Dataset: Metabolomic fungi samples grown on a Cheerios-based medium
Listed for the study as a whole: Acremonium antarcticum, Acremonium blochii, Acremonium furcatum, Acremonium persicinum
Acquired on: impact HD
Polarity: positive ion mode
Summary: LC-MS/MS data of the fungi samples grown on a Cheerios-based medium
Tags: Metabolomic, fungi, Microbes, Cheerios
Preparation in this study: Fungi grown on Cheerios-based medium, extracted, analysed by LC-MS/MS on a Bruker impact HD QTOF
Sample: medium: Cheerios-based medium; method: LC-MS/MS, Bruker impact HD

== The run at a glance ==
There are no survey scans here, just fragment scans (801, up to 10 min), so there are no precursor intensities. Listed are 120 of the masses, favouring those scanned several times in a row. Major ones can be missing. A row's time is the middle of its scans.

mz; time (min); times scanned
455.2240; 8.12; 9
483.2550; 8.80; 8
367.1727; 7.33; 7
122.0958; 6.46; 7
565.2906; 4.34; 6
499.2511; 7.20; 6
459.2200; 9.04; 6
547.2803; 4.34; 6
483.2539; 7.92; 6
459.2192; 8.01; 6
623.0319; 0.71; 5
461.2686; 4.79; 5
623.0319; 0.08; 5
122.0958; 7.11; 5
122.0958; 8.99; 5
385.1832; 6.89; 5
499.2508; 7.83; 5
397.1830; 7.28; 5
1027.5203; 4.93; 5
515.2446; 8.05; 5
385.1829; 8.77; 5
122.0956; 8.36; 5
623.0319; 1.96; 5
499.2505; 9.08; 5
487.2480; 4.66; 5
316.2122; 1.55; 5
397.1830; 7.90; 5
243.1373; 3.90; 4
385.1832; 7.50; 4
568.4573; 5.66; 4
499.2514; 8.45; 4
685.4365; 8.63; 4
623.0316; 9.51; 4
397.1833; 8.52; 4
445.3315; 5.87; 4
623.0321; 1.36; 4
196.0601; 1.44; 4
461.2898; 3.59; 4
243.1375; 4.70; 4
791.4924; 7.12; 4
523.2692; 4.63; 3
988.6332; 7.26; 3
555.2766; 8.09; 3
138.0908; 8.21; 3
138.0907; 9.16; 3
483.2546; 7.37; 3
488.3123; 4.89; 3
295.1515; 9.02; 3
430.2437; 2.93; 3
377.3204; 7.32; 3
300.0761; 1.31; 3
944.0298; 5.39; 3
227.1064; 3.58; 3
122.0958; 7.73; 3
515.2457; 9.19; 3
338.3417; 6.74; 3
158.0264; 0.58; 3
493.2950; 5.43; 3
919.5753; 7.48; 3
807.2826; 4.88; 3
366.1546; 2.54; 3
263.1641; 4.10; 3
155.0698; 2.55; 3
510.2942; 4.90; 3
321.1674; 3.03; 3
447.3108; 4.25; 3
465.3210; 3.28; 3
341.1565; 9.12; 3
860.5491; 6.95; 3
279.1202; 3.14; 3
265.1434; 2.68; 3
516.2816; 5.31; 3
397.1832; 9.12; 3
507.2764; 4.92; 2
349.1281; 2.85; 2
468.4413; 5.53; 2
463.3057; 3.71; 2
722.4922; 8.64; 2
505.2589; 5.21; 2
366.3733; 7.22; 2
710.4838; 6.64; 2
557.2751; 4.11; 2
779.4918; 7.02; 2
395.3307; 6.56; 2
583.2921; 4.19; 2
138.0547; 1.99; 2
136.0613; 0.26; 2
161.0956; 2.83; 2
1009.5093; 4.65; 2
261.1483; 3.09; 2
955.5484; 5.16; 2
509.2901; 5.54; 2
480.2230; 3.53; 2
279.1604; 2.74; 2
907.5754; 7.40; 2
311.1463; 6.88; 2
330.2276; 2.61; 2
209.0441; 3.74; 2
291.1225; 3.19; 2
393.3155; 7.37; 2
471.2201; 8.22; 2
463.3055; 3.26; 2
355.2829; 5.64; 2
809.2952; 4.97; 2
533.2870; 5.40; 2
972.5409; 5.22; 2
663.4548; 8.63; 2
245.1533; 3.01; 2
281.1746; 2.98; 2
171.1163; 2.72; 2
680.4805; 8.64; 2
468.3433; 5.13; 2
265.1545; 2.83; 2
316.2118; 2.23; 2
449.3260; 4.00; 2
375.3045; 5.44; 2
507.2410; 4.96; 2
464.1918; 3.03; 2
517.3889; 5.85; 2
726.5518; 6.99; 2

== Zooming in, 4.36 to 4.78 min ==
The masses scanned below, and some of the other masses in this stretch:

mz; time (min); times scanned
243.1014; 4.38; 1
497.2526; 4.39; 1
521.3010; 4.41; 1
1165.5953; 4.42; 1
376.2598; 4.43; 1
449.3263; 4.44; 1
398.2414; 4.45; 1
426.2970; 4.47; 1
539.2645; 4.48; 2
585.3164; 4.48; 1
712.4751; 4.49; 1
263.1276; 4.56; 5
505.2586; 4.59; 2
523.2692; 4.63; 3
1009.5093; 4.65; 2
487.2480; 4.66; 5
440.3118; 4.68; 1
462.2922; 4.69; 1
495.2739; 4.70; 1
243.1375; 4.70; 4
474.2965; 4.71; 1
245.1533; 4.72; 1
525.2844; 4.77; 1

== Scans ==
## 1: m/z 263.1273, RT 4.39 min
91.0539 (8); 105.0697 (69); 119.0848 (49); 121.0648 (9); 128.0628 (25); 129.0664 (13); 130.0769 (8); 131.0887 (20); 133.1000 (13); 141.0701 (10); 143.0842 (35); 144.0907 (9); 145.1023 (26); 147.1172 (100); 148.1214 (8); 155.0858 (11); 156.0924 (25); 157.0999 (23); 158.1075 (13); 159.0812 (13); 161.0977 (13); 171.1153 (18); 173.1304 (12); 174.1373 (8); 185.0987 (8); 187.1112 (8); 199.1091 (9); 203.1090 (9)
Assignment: Likely formula C15H18O4 ([M+H]+, ion C15H19O4+). Estimated probability 0.72.
Annotated peaks:
187.1112 C13H15O+
171.1153 C13H15+
159.0812 C11H11O+
157.0999 C12H13+
155.0858 C12H11+
147.1172 C11H15+
143.0842 C11H11+
141.0701 C11H9+
133.1000 C10H13+
121.0648 C8H9O+
119.0848 C9H11+
105.0697 C8H9+
91.0539 C7H7+

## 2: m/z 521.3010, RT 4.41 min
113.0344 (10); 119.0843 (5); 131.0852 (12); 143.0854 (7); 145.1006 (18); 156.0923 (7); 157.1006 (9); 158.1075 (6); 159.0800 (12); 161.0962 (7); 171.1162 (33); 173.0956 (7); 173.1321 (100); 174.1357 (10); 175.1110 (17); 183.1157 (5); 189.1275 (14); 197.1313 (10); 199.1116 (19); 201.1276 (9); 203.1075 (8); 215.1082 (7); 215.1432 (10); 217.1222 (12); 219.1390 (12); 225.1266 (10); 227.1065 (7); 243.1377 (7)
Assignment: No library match. Ranked ion formulas (unconfirmed): C31H41N2O5+ 0.12. By mass alone: 171.1162 C13H15+, 157.1006 C12H13+, 145.1006 C11H13+, 143.0854 C11H11+, 131.0852 C10H11+.

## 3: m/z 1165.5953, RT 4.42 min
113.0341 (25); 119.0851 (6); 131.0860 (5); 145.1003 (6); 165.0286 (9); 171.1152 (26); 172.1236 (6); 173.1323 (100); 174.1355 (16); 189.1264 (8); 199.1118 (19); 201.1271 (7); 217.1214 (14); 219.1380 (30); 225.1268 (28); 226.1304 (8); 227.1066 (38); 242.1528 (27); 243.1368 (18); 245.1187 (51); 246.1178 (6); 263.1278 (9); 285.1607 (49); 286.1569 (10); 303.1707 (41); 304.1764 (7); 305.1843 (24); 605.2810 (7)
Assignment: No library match. Formula: undetermined. By mass alone: 131.0860 C10H11+, 119.0851 C9H11+.

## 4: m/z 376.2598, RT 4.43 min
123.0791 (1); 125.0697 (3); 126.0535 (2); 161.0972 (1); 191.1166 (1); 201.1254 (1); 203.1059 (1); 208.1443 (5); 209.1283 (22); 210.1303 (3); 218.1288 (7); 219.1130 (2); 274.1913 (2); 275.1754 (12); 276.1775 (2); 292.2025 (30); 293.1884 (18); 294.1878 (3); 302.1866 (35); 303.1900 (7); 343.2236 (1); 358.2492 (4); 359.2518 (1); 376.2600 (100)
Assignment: Likely CC(C)(C)C(=O)Nc1cc(NC(=O)C(C)(C)C)cc(NC(=O)C(C)(C)C)c1 (C21H33N3O3, [M+H]+). Estimated probability 0.70.
Annotated peaks:
376.2600 C21H34N3O3+ (precursor)
358.2492 C21H32N3O2+
302.1866 C17H24N3O2+
292.2025 C16H26N3O2+ from *Nc1cc(NC(=O)C(C)(C)C)cc(NC(=O)C(C)(C)C)c1
275.1754 C16H23N2O2+ from *c1cc(NC(=O)C(C)(C)C)cc(NC(=O)C(C)(C)C)c1
274.1913 C16H24N3O+
219.1130 C12H15N2O2+
218.1288 C12H16N3O+
209.1283 C11H17N2O2+
208.1443 C11H18N3O+
126.0535 C6H8NO2+
125.0697 C6H9N2O+
Possible structures for C21H33N3O3 [M+H]+ (probability):
CC(C)(C)C(=O)Nc1cc(NC(=O)C(C)(C)C)cc(NC(=O)C(C)(C)C)c1, p=0.70
other, p=0.30

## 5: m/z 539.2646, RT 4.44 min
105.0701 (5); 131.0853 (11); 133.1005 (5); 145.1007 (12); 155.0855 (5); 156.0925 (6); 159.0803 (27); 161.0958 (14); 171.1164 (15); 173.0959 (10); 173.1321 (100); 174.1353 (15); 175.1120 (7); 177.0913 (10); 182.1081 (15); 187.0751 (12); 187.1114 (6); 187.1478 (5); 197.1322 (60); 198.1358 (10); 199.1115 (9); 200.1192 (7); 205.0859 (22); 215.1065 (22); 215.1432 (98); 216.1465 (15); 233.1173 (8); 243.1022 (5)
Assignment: Tentative composition C31H39O8+. Estimated probability 0.76.
Annotated peaks:
243.1022 C15H15O3+
233.1173 C14H17O3+
215.1432 C15H19O+
215.1065 C14H15O2+
205.0859 C12H13O3+
199.1115 C14H15O+
197.1322 C15H17+
187.1478 C14H19+
187.1114 C13H15O+
187.0751 C12H11O2+
177.0913 C11H13O2+
175.1120 C12H15O+
173.0959 C12H13O+
171.1164 C13H15+
161.0958 C11H13O+
159.0803 C11H11O+
155.0855 C12H11+
145.1007 C11H13+
133.1005 C10H13+
131.0853 C10H11+
105.0701 C8H9+

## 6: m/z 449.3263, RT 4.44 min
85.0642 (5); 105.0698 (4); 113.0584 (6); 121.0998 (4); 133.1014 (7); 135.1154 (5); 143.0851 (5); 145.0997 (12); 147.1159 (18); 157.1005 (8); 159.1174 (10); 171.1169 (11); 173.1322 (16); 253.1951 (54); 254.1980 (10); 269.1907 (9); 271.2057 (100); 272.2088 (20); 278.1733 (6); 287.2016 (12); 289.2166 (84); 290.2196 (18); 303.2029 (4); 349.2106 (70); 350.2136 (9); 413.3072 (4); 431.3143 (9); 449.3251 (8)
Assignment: Likely formula C27H44O5 ([M+H]+, ion C27H45O5+). Estimated probability 0.95.
Annotated peaks:
449.3251 C27H45O5+ (precursor)
431.3143 C27H43O4+
413.3072 C27H41O3+
289.2166 C19H29O2+
287.2016 C19H27O2+
271.2057 C19H27O+
171.1169 C13H15+
159.1174 C12H15+
157.1005 C12H13+
147.1159 C11H15+
145.0997 C11H13+
143.0851 C11H11+
135.1154 C10H15+
133.1014 C10H13+
113.0584 C6H9O2+
85.0642 C5H9O+

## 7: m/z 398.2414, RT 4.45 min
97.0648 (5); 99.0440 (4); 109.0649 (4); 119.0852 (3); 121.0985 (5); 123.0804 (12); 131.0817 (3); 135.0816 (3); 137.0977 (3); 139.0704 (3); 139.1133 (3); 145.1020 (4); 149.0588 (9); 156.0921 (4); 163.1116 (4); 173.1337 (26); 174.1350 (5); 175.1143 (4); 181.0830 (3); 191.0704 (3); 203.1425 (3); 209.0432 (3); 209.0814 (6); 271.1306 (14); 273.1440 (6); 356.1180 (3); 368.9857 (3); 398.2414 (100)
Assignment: Comes out with scan 4, and the two masses fit one molecule, C21H33N3O3, as [M+H]+ there and [M+Na]+ here. That would make the ion C21H33N3NaO3+.
Annotated peaks:
398.2414 C21H33N3NaO3+ (precursor)
203.1425 C14H19O+
191.0704 C11H11O3+
181.0830 C8H14NaO3+
163.1116 C11H15O+
149.0588 C9H9O2+
145.1020 C11H13+
119.0852 C9H11+
109.0649 C7H9O+
99.0440 C5H7O2+
97.0648 C6H9O+

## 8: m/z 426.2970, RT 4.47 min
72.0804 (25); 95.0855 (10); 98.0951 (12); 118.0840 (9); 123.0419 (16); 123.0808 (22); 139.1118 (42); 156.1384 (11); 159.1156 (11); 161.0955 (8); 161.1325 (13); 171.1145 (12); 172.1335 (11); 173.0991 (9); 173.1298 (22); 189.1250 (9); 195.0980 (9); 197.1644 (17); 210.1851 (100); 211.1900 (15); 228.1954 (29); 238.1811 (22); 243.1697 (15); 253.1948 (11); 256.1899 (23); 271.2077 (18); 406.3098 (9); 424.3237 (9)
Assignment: Likely formula C22H39N3O5 ([M+H]+, ion C22H40N3O5+). Estimated probability 0.92.
Annotated peaks:
256.1899 C14H26NO3+
253.1948 C19H25+
243.1697 C12H23N2O3+
238.1811 C14H24NO2+
228.1954 C13H26NO2+
210.1851 C13H24NO+
197.1644 C11H21N2O+
195.0980 C6H15N2O5+
172.1335 C9H18NO2+
161.1325 C12H17+
161.0955 C11H13O+
159.1156 C12H15+
156.1384 C9H18NO+
139.1118 C9H15O+
98.0951 C6H12N+
95.0855 C7H11+
72.0804 C4H10N+
Possible structures for C22H39N3O5 [M+H]+ (probability):
Beauveriolide IV, CCCCC(C)C1CC(=O)NC(C(C)C)C(=O)NC(C)C(=O)NC(C(C)C)C(=O)O1, p=0.48
other, p=0.52

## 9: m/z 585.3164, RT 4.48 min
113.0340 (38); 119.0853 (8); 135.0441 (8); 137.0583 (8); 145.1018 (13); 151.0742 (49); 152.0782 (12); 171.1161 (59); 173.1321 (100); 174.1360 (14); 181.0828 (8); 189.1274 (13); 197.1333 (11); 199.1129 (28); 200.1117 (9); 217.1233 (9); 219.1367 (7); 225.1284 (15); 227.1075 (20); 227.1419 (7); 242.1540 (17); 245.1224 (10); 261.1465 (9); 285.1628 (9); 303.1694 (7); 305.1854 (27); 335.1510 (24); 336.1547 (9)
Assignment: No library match. Formula: undetermined. By mass alone: 145.1018 C11H13+, 119.0853 C9H11+.

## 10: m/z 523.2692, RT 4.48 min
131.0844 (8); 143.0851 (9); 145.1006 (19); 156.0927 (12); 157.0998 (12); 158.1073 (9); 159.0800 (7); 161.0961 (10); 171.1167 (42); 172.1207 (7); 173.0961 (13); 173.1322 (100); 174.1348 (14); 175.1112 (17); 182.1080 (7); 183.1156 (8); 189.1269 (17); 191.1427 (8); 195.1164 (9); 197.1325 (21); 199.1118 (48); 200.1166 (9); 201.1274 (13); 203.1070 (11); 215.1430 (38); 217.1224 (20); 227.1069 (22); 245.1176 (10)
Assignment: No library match. Ranked ion formulas (unconfirmed): C31H39O7+ 0.36. By mass alone: 171.1167 C13H15+, 145.1006 C11H13+, 143.0851 C11H11+.

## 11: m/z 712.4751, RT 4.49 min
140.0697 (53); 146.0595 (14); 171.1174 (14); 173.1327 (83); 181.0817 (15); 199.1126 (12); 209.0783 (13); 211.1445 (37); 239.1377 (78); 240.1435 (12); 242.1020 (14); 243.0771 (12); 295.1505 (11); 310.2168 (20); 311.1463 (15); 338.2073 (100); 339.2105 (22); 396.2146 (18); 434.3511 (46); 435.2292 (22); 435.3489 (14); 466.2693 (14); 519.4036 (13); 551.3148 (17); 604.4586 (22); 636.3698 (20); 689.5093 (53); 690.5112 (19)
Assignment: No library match. Formula: undetermined. By mass alone: 171.1174 C13H15+.

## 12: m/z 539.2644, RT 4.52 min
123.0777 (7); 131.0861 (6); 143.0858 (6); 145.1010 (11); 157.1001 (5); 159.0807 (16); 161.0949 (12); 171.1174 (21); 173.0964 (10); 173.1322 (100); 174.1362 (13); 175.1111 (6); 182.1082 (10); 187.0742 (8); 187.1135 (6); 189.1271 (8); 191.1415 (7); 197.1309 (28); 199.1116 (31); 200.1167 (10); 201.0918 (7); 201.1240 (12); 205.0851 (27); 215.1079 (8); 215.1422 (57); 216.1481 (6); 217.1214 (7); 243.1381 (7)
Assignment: Tentative composition C31H39O8+. Estimated probability 0.76.
Annotated peaks:
243.1381 C16H19O2+
217.1214 C14H17O2+
215.1422 C15H19O+
215.1079 C14H15O2+
205.0851 C12H13O3+
201.0918 C13H13O2+
199.1116 C14H15O+
197.1309 C15H17+
191.1415 C13H19O+
189.1271 C13H17O+
187.0742 C12H11O2+
175.1111 C12H15O+
173.0964 C12H13O+
171.1174 C13H15+
161.0949 C11H13O+
159.0807 C11H11O+
157.1001 C12H13+
145.1010 C11H13+
143.0858 C11H11+
131.0861 C10H11+

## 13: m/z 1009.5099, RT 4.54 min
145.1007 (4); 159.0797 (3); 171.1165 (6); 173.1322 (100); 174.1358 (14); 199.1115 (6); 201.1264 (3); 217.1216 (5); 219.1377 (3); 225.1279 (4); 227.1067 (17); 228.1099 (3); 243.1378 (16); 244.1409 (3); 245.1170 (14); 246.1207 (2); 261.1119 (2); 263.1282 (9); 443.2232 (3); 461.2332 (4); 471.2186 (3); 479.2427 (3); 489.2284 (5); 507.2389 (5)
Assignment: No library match. Formula: undetermined. By mass alone: 171.1165 C13H15+.

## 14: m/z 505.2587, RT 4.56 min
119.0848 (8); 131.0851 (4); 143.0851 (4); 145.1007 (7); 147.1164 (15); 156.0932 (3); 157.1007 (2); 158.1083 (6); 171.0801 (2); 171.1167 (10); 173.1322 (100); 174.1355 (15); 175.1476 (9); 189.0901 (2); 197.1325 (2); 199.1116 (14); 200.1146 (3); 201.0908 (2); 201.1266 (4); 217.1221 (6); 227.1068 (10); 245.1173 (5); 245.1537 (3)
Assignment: Tentative composition C31H37O6+. Estimated probability 0.52.
Annotated peaks:
245.1173 C15H17O3+
227.1068 C15H15O2+
217.1221 C14H17O2+
199.1116 C14H15O+
175.1476 C13H19+
171.1167 C13H15+
147.1164 C11H15+
145.1007 C11H13+
143.0851 C11H11+
131.0851 C10H11+
119.0848 C9H11+

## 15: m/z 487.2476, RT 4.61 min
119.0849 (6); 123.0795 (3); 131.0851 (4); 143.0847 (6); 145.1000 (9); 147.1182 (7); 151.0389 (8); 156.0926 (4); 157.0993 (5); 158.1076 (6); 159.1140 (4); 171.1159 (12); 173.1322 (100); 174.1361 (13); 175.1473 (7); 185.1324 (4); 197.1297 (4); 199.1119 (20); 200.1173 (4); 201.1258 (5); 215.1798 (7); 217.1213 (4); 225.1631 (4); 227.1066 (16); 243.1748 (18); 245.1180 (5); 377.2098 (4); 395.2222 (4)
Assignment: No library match. Formula: undetermined. By mass alone: 119.0849 C9H11+.

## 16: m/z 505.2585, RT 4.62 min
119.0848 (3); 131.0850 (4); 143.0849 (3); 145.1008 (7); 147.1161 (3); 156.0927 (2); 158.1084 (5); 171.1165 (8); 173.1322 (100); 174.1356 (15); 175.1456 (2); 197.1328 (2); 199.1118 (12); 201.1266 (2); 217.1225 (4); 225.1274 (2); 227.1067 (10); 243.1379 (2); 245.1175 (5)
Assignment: Tentative composition C31H37O6+. Estimated probability 0.52.
Annotated peaks:
245.1175 C15H17O3+
227.1067 C15H15O2+
199.1118 C14H15O+
171.1165 C13H15+
145.1008 C11H13+

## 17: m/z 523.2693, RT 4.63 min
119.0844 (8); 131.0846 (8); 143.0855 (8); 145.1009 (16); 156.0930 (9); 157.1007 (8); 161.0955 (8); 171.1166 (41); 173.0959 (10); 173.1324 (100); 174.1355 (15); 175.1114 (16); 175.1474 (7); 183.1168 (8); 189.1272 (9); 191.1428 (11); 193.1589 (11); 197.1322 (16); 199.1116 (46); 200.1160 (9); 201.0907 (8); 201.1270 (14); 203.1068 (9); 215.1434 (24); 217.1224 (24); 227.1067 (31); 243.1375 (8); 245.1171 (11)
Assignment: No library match. Formula: undetermined. By mass alone: 171.1166 C13H15+, 157.1007 C12H13+, 145.1009 C11H13+, 143.0855 C11H11+.

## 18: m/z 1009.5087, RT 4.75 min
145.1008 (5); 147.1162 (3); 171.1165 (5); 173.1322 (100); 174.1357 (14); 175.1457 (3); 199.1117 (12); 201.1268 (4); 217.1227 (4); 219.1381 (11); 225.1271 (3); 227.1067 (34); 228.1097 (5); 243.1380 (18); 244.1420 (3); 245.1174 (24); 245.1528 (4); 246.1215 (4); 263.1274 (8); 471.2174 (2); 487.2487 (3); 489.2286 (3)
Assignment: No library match. Formula: undetermined. By mass alone: 145.1008 C11H13+.

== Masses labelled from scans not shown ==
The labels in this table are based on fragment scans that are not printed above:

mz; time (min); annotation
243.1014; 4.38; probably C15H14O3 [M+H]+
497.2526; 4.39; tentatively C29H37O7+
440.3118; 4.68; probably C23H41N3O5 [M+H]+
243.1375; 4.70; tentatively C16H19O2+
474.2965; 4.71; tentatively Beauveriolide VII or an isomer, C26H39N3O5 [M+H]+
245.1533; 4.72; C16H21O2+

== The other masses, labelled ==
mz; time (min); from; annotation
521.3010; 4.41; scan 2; no label
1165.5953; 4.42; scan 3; no label
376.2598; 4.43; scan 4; likely CC(C)(C)C(=O)Nc1cc(NC(=O)C(C)(C)C)cc(NC(=O)C(C)(C)C)c1, C21H33N3O3 [M+H]+, usually a lab contaminant
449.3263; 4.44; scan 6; probably C27H44O5 [M+H]+
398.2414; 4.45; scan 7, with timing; probably [M+Na]+ of the molecule that gives 376.2598 (C21H33N3O3), usually a lab contaminant
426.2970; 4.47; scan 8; probably C22H39N3O5 [M+H]+
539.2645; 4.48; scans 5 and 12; tentatively C31H39O8+
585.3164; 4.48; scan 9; no label
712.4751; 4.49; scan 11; no label
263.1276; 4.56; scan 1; probably C15H18O4 [M+H]+
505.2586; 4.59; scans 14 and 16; tentatively C31H37O6+
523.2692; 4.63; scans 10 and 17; no label
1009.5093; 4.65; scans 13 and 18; no label
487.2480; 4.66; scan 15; no label
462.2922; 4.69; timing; probably [M+Na]+ of the molecule that gives 440.3118 (C23H41N3O5)
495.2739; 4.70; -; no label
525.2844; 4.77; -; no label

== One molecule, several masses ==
- At 4.43 min, 2 masses probably come from one molecule, likely CC(C)(C)C(=O)Nc1cc(NC(=O)C(C)(C)C)cc(NC(=O)C(C)(C)C)c1 (C21H33N3O3), usually a lab contaminant: 376.2598 [M+H]+ and 398.2414 [M+Na]+.
- At 4.68 min, 2 masses probably come from one molecule, C23H41N3O5: 440.3118 [M+H]+ and 462.2922 [M+Na]+.